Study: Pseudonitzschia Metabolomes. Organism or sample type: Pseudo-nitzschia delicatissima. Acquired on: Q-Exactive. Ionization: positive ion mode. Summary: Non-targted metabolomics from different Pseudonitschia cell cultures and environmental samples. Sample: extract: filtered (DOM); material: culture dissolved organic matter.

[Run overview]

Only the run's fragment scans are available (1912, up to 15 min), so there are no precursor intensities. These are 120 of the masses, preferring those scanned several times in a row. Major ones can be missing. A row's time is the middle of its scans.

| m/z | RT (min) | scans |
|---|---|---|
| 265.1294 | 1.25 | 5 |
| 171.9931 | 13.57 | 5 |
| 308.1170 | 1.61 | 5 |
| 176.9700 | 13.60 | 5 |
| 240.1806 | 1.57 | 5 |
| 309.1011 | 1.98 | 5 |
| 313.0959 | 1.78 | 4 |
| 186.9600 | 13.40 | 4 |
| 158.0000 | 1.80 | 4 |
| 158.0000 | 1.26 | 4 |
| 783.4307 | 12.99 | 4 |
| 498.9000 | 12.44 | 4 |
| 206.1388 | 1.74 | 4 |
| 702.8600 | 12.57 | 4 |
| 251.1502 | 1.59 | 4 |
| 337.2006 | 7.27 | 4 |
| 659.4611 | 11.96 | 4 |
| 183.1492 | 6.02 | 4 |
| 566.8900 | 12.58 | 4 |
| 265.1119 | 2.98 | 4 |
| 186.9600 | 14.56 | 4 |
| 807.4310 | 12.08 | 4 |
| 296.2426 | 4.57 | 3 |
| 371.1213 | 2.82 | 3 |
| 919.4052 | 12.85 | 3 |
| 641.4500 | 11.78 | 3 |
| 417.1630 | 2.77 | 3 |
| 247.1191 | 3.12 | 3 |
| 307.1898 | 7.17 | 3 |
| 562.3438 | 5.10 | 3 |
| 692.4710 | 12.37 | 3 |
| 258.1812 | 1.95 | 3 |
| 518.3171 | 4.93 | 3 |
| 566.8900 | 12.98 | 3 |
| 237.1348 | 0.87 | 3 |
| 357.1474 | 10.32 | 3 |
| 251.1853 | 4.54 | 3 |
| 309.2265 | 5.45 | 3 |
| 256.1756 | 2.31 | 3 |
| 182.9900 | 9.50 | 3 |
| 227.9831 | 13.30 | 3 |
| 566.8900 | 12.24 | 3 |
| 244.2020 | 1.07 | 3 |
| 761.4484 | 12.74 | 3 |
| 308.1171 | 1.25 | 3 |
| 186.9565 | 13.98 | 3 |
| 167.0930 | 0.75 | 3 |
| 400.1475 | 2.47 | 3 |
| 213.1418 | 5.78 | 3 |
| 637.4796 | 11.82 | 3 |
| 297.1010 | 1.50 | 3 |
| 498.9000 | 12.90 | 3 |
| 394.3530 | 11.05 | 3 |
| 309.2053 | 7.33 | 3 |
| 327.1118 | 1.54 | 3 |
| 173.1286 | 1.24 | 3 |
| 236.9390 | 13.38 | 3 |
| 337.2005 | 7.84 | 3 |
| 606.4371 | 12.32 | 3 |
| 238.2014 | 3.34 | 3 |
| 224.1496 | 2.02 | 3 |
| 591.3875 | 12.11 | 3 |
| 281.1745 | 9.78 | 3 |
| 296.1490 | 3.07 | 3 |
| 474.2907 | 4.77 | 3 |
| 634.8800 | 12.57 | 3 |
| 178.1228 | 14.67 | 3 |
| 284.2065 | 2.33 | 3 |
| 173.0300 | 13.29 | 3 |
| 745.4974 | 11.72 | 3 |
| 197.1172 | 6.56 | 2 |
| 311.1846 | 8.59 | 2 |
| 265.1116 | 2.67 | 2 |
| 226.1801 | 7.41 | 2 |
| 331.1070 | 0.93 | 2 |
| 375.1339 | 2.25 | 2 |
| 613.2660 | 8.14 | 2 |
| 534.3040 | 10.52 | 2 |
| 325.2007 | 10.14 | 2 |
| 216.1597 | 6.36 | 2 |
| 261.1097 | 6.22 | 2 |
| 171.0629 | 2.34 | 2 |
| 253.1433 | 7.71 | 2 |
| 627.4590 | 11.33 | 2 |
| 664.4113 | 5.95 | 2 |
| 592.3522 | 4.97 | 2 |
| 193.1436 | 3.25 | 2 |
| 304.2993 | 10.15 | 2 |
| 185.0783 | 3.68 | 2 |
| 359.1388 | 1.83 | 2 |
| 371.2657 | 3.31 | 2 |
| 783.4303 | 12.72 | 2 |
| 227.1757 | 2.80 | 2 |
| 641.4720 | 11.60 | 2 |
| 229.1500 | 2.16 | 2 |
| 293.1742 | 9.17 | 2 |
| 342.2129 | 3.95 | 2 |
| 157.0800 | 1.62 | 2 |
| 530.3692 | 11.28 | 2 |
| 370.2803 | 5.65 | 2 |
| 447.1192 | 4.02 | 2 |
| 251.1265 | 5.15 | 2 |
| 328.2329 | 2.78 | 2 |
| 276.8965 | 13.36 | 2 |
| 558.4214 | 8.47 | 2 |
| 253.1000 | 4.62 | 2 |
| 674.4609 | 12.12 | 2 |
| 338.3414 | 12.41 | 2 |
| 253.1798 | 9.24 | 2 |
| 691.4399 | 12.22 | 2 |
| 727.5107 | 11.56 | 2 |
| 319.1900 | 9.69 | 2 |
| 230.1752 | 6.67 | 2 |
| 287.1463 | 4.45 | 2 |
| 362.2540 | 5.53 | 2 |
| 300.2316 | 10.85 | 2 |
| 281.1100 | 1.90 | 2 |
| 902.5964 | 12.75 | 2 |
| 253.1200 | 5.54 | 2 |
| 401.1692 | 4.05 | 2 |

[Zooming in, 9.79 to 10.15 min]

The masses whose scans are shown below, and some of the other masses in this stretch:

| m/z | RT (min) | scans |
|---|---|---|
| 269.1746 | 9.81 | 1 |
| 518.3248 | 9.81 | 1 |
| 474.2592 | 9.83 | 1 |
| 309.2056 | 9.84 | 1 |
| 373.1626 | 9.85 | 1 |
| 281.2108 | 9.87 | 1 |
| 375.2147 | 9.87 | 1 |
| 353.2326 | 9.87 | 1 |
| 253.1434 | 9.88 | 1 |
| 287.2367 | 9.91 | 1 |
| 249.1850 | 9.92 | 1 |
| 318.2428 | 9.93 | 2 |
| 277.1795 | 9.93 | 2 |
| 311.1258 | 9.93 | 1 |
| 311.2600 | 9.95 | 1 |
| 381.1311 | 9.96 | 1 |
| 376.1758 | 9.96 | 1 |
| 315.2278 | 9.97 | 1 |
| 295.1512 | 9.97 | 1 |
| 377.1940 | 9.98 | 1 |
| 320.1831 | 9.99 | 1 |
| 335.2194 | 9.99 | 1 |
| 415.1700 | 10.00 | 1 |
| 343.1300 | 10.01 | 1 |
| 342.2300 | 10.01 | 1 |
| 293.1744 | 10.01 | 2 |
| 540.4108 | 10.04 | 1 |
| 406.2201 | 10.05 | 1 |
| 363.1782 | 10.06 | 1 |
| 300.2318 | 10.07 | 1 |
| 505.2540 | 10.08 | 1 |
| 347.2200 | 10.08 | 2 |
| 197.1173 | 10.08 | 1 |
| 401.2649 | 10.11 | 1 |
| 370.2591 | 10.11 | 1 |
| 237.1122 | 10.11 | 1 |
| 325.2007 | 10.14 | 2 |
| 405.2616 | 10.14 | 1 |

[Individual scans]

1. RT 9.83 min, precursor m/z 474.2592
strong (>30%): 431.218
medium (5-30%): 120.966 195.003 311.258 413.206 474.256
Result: A weak lead: LPE 16:1, C21H42NO7P, [M+Na]+.
Annotated peaks: 195.003: C3H9NaO6P+ | 311.258: C19H35O3+ | 413.206: C19H35NaO6P+ | 431.218: C19H37NaO7P+ | 474.256: precursor

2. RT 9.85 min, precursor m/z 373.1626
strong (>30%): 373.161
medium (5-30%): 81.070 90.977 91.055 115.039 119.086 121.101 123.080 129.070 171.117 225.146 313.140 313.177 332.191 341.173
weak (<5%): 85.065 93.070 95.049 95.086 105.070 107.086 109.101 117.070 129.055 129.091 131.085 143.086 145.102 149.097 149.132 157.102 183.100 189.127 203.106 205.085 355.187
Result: Ion C19H26NaO6+, likely [M+Na]+ of C19H26O6; structure open.
Annotated peaks: 81.070: C6H9+ | 85.065: C5H9O+ | 91.055: C7H7+ | 93.070: C7H9+ | 95.049: C6H7O+ | 95.086: C7H11+ | 105.070: C8H9+ | 107.086: C8H11+ | 109.101: C8H13+ | 115.039: C5H7O3+ | 117.070: C9H9+ | 119.086: C9H11+ | 121.101: C9H13+ | 123.080: C8H11O+ | 129.055: C6H9O3+ | 129.070: C10H9+ | 129.091: C7H13O2+ | 131.085: C10H11+ | 143.086: C11H11+ | 145.102: C11H13+ | 149.097: C10H13O+ | 149.132: C11H17+ | 157.102: C12H13+ | 171.117: C13H15+ | 183.100: C8H16NaO3+ | 189.127: C13H17O+ | 205.085: C10H14NaO3+ | 225.146: C11H22NaO3+ | 313.140: C17H22NaO4+ | 373.161: precursor
Structure candidates for C19H26O6 [M+Na]+, most likely first: C#CC=CCC1OC(C(CC)OC(C)=O)CC2OC2CC1OC(C)=O (in silico), p=11% | none of these, p=89%

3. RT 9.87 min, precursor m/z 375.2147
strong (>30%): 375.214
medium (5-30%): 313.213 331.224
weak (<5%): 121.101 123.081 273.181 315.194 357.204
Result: Ion C20H32NaO5+, likely [M+Na]+ of C20H32O5; structure open.
Annotated peaks: 123.081: C8H11O+ | 313.213: C19H30NaO2+ | 315.194: C18H28NaO3+ | 331.224: C19H32NaO3+ | 357.204: C20H30NaO4+ | 375.214: precursor
Structure candidates for C20H32O5 [M+Na]+, most likely first: Neorustmicin D, CCC1OC(=O)C(C)C(O)C(=O)CC(C)=CC(C)C(O)C(C)=CC1C, p=16% | Narbonolide, CCC1OC(=O)C(C)C(=O)C(C)C(O)C(C)CC(C)C(=O)C=CC1C, p=8% | Neorustmicin C, CCC1OC(=O)C(C)C(O)C(C)=CC(=O)CC(C)C(O)C(C)=CC1C, p=7% | none of these, p=69%

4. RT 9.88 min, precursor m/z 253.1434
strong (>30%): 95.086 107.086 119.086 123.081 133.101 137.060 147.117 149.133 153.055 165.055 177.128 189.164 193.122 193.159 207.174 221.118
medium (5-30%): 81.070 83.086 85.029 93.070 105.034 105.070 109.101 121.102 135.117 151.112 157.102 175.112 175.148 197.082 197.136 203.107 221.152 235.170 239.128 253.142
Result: Ion C14H21O4+, likely [M+H]+ of C14H20O4; structure open.
Annotated peaks: 81.070: C6H9+ | 83.086: C6H11+ | 85.029: C4H5O2+ | 93.070: C7H9+ | 95.086: C7H11+ | 105.034: C7H5O+ | 105.070: C8H9+ | 107.086: C8H11+ | 109.101: C8H13+ | 119.086: C9H11+ | 121.102: C9H13+ | 123.081: C8H11O+ | 133.101: C10H13+ | 135.117: C10H15+ | 137.060: C8H9O2+ | 147.117: C11H15+ | 149.133: C11H17+ | 151.112: C10H15O+ | 153.055: C8H9O3+ | 157.102: C12H13+ | 165.055: C9H9O3+ | 175.112: C12H15O+ | 175.148: C13H19+ | 177.128: C12H17O+ | 193.122: C12H17O2+ | 197.082: C10H13O4+ | 203.107: C13H15O2+ | 221.118: C13H17O3+ | 239.128: C13H19O4+ | 253.142: precursor

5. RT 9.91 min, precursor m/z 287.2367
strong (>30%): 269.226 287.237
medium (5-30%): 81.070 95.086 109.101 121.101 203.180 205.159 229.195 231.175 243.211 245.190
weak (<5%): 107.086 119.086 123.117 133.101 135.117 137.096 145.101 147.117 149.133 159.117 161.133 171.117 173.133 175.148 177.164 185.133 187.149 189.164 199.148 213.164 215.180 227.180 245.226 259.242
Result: Composition C20H31O+; not identified further.
Annotated peaks: 81.070: C6H9+ | 95.086: C7H11+ | 107.086: C8H11+ | 109.101: C8H13+ | 119.086: C9H11+ | 121.101: C9H13+ | 123.117: C9H15+ | 133.101: C10H13+ | 135.117: C10H15+ | 137.096: C9H13O+ | 145.101: C11H13+ | 147.117: C11H15+ | 149.133: C11H17+ | 159.117: C12H15+ | 161.133: C12H17+ | 171.117: C13H15+ | 173.133: C13H17+ | 175.148: C13H19+ | 177.164: C13H21+ | 185.133: C14H17+ | 187.149: C14H19+ | 189.164: C14H21+ | 199.148: C15H19+ | 203.180: C15H23+ | 205.159: C14H21O+ | 213.164: C16H21+ | 215.180: C16H23+ | 227.180: C17H23+ | 229.195: C17H25+ | 231.175: C16H23O+ | 243.211: C18H27+ | 245.190: C17H25O+ | 245.226: C18H29+ | 259.242: C19H31+ | 269.226: C20H29+ | 287.237: precursor

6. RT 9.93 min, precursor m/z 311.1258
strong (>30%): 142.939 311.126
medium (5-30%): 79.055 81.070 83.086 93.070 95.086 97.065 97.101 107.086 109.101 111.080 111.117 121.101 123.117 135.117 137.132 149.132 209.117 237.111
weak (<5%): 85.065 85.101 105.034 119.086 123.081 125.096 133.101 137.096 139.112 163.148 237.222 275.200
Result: Low-mass fragments fit 149.132 C11H17+, 137.132 C10H17+, 135.117 C10H15+, 123.117 C9H15+, 121.101 C9H13+, 111.117 C8H15+, 111.080 C7H11O+, 109.101 C8H13+, 107.086 C8H11+, 97.101 C7H13+, 97.065 C6H9O+, 95.086 C7H11+, 93.070 C7H9+, 83.086 C6H11+, 81.070 C6H9+, 79.055 C6H7+.

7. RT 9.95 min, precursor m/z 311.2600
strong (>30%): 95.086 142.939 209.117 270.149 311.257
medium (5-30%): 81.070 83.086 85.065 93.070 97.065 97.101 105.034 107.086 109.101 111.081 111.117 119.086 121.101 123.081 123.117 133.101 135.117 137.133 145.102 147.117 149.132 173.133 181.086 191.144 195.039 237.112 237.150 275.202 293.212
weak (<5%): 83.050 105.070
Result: Low-mass fragments fit 149.132 C11H17+, 137.133 C10H17+, 135.117 C10H15+, 123.117 C9H15+, 123.081 C8H11O+, 121.101 C9H13+, 111.117 C8H15+, 111.081 C7H11O+, 109.101 C8H13+, 107.086 C8H11+, 97.101 C7H13+, 97.065 C6H9O+, 95.086 C7H11+, 93.070 C7H9+, 85.065 C5H9O+, 83.086 C6H11+, 81.070 C6H9+.

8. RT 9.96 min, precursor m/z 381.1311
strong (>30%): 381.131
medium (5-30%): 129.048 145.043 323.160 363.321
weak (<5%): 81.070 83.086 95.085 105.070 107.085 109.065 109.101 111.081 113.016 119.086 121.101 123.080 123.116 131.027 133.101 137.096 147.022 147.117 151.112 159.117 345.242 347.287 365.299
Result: Composition C20H22NaO6+; not identified further. This ion alone may not settle the call.

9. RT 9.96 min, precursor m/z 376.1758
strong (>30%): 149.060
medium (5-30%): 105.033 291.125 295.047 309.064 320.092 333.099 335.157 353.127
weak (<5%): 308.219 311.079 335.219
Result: [M+NH4]+ of C20H22O6; best candidate, uncertain: Triethylene glycol dibenzoate, O=C(OCCOCCOCCOC(=O)c1ccccc1)c1ccccc1.
Annotated peaks: 105.033: C7H5O+ | 149.060: C9H9O2+
Structure candidates for C20H22O6 [M+NH4]+, most likely first: Triethylene glycol dibenzoate, O=C(OCCOCCOCCOC(=O)c1ccccc1)c1ccccc1, p=51% | none of these, p=49%

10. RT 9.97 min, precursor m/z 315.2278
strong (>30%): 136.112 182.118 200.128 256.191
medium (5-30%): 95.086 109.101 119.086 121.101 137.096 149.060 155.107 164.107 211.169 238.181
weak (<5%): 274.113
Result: Composition C16H31N2O4+; not identified further.
Annotated peaks: 95.086: C7H11+ | 109.101: C8H13+ | 119.086: C9H11+ | 121.101: C9H13+ | 136.112: C9H14N+ | 137.096: C9H13O+ | 149.060: C9H9O2+ | 155.107: C9H15O2+ | 164.107: C10H14NO+ | 182.118: C10H16NO2+ | 200.128: C10H18NO3+ | 211.169: C13H23O2+ | 238.181: C14H24NO2+ | 256.191: C14H26NO3+

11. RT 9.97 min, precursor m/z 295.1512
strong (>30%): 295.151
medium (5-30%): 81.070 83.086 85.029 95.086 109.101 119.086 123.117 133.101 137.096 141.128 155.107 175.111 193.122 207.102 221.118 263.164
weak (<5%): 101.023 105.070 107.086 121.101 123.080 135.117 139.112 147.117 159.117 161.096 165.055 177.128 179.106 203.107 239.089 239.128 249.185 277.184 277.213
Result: Ion formula probably C14H24NaO5+. This ion alone may not settle the call.
Annotated peaks: 81.070: C6H9+ | 83.086: C6H11+ | 85.029: C4H5O2+ | 95.086: C7H11+ | 101.023: C4H5O3+ | 105.070: C8H9+ | 107.086: C8H11+ | 109.101: C8H13+ | 119.086: C9H11+ | 121.101: C9H13+ | 123.080: C8H11O+ | 123.117: C9H15+ | 133.101: C10H13+ | 135.117: C10H15+ | 137.096: C9H13O+ | 139.112: C9H15O+ | 141.128: C9H17O+ | 147.117: C11H15+ | 155.107: C9H15O2+ | 159.117: C12H15+ | 161.096: C11H13O+ | 175.111: C12H15O+ | 177.128: C12H17O+ | 179.106: C11H15O2+ | 193.122: C12H17O2+ | 203.107: C13H15O2+ | 207.102: C12H15O3+ | 221.118: C13H17O3+ | 239.089: C10H16NaO5+ | 239.128: C13H19O4+ | 295.151: precursor

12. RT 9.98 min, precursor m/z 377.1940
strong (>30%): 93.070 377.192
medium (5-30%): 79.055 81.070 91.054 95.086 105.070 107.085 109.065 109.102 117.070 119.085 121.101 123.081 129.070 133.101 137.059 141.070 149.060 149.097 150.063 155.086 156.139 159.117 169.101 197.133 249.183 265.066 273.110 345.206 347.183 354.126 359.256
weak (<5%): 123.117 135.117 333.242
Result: Ion formula probably C19H30NaO6+.
Annotated peaks: 79.055: C6H7+ | 81.070: C6H9+ | 91.054: C7H7+ | 93.070: C7H9+ | 95.086: C7H11+ | 105.070: C8H9+ | 107.085: C8H11+ | 109.065: C7H9O+ | 109.102: C8H13+ | 117.070: C9H9+ | 119.085: C9H11+ | 121.101: C9H13+ | 123.081: C8H11O+ | 123.117: C9H15+ | 129.070: C10H9+ | 133.101: C10H13+ | 135.117: C10H15+ | 137.059: C8H9O2+ | 141.070: C11H9+ | 149.060: C9H9O2+ | 149.097: C10H13O+ | 155.086: C12H11+ | 159.117: C12H15+ | 169.101: C13H13+ | 197.133: C15H17+ | 249.183: C14H26NaO2+ | 273.110: C14H18NaO4+ | 347.183: C18H28NaO5+ | 377.192: precursor

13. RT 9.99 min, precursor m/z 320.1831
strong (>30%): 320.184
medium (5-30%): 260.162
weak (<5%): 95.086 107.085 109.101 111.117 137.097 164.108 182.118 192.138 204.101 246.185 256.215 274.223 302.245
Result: Ion C16H27NNaO4+, likely [M+Na]+ of C16H27NO4; structure open. Likely class: Carboxylic acids and derivatives.
Annotated peaks: 95.086: C7H11+ | 107.085: C8H11+ | 109.101: C8H13+ | 111.117: C8H15+ | 137.097: C9H13O+ | 164.108: C10H14NO+ | 182.118: C10H16NO2+ | 192.138: C12H18NO+ | 246.185: C16H24NO+ | 260.162: C14H23NNaO2+ | 320.184: precursor

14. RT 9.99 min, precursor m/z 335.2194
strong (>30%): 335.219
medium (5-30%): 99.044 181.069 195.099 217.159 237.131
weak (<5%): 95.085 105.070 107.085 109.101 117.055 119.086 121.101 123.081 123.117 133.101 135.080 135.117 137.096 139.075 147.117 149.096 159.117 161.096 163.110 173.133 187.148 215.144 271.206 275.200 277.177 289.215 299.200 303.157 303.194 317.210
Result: Losses from the precursor: H2O to 317.210, CH4O to 303.194, CH2O2 to 289.215. Low-mass fragments fit 137.096 C9H13O+, 135.117 C10H15+, 135.080 C9H11O+, 133.101 C10H13+, 123.117 C9H15+, 123.081 C8H11O+, 121.101 C9H13+, 119.086 C9H11+, 117.055 C5H9O3+, 109.101 C8H13+, 107.085 C8H11+, 105.070 C8H9+, 99.044 C5H7O2+, 95.085 C7H11+.

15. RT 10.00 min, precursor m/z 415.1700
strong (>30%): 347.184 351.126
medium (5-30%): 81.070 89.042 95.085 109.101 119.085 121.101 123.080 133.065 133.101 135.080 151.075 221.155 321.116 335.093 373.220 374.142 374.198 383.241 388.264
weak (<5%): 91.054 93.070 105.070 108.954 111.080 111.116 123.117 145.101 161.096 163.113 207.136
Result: Low-mass fragments fit 135.080 C9H11O+, 133.101 C10H13+, 123.080 C8H11O+, 121.101 C9H13+, 119.085 C9H11+, 109.101 C8H13+, 95.085 C7H11+, 81.070 C6H9+.

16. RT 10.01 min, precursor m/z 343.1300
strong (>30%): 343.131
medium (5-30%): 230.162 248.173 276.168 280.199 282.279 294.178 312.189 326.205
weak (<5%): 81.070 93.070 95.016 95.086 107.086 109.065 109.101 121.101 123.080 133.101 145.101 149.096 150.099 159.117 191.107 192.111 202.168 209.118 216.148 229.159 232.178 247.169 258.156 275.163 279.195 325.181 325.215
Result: Low-mass fragments fit 133.101 C10H13+, 121.101 C9H13+, 109.101 C8H13+, 95.086 C7H11+.

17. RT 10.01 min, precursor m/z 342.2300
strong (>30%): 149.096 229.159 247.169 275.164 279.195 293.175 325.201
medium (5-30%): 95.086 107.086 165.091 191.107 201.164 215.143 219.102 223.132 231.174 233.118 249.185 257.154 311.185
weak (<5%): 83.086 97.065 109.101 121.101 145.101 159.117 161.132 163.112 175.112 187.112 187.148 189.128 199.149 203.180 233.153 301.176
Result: Low-mass fragments fit 149.096 C10H13O+, 107.086 C8H11+, 95.086 C7H11+.

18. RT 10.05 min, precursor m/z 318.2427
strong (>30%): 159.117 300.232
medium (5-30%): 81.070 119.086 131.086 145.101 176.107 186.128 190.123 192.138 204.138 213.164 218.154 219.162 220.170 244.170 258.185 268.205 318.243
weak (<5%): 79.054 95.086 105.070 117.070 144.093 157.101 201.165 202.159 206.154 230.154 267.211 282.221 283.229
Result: Ion C20H32NO2+, likely [M+H]+ of C20H31NO2; structure open.
Annotated peaks: 79.054: C6H7+ | 81.070: C6H9+ | 105.070: C8H9+ | 119.086: C9H11+ | 131.086: C10H11+ | 145.101: C11H13+ | 159.117: C12H15+ | 176.107: C11H14NO+ | 186.128: C13H16N+ | 190.123: C12H16NO+ | 192.138: C12H18NO+ | 204.138: C13H18NO+ | 213.164: C16H21+ | 218.154: C14H20NO+ | 219.162: C14H21NO+• | 220.170: C14H22NO+ | 230.154: C15H20NO+ | 244.170: C16H22NO+ | 258.185: C17H24NO+ | 268.205: C19H26N+ | 300.232: C20H30NO+ | 318.243: precursor

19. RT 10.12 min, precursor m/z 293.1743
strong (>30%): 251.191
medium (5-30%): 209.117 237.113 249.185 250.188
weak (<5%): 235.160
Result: Ion C17H25O4+, likely [M+H]+ of C17H24O4; structure open. Much of the strong signal is not assigned to this ion.

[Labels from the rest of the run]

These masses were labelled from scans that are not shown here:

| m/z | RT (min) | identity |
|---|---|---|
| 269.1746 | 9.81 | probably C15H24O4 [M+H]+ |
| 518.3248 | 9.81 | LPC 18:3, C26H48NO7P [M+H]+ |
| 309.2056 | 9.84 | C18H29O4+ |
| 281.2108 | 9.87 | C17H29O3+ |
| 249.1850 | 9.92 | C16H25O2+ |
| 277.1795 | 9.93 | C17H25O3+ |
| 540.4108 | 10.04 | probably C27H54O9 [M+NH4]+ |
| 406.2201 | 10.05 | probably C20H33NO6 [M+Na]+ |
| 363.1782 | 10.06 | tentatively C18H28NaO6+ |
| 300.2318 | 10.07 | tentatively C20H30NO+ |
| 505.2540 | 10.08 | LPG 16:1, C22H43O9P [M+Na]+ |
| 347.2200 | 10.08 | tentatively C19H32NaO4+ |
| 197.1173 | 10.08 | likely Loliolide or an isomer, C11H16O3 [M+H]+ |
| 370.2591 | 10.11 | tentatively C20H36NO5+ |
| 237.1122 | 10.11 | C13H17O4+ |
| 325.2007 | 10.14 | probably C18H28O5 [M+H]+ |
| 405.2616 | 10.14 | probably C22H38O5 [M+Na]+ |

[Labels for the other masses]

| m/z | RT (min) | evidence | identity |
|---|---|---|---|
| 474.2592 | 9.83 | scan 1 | tentatively LPE 16:1, C21H42NO7P [M+Na]+ |
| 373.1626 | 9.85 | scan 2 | probably C19H26O6 [M+Na]+ |
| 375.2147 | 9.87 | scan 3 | probably C20H32O5 [M+Na]+ |
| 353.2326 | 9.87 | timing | probably [M+H]+ of the molecule that gives 375.2147 (C20H32O5) |
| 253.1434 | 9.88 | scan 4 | probably C14H20O4 [M+H]+ |
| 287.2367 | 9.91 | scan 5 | C20H31O+ |
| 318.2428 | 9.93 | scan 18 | probably C20H31NO2 [M+H]+ |
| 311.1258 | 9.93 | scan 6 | not assigned |
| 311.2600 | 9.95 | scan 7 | not assigned |
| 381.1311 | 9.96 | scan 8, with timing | probably [M+Na]+ of the molecule that gives 376.1758 (tentatively Triethylene glycol dibenzoate), usually a lab contaminant |
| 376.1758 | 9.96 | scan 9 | tentatively Triethylene glycol dibenzoate, C20H22O6 [M+NH4]+, usually a lab contaminant |
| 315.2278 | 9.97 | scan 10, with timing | probably [M+NH4]+ of the molecule that gives 320.1831 (C16H27NO4) |
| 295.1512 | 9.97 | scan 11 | tentatively C14H24NaO5+ |
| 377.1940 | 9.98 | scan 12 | tentatively C19H30NaO6+ |
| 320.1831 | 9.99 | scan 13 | probably C16H27NO4 [M+Na]+ |
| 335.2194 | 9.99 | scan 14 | not assigned |
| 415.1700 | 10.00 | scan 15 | not assigned |
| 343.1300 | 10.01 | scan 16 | not assigned |
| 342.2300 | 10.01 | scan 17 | not assigned |
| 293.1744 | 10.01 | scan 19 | probably C17H24O4 [M+H]+ (the spectrum may be mixed) |
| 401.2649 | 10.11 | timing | probably [M+NH4]+ of the molecule that gives 406.2201 (C20H33NO6) |

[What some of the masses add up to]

- At 9.87 min, 2 masses probably come from one molecule, C20H32O5: 375.2147 [M+Na]+ and 353.2326 [M+H]+.
- At 9.96 min, 2 masses probably come from one molecule, tentatively Triethylene glycol dibenzoate (C20H22O6), usually a lab contaminant: 376.1758 [M+NH4]+ and 381.1311 [M+Na]+.
- At 9.99 min, 2 masses probably come from one molecule, C16H27NO4: 320.1831 [M+Na]+ and 315.2278 [M+NH4]+.
- At 10.05 min, 2 masses probably come from one molecule, C20H33NO6: 406.2201 [M+Na]+ and 401.2649 [M+NH4]+.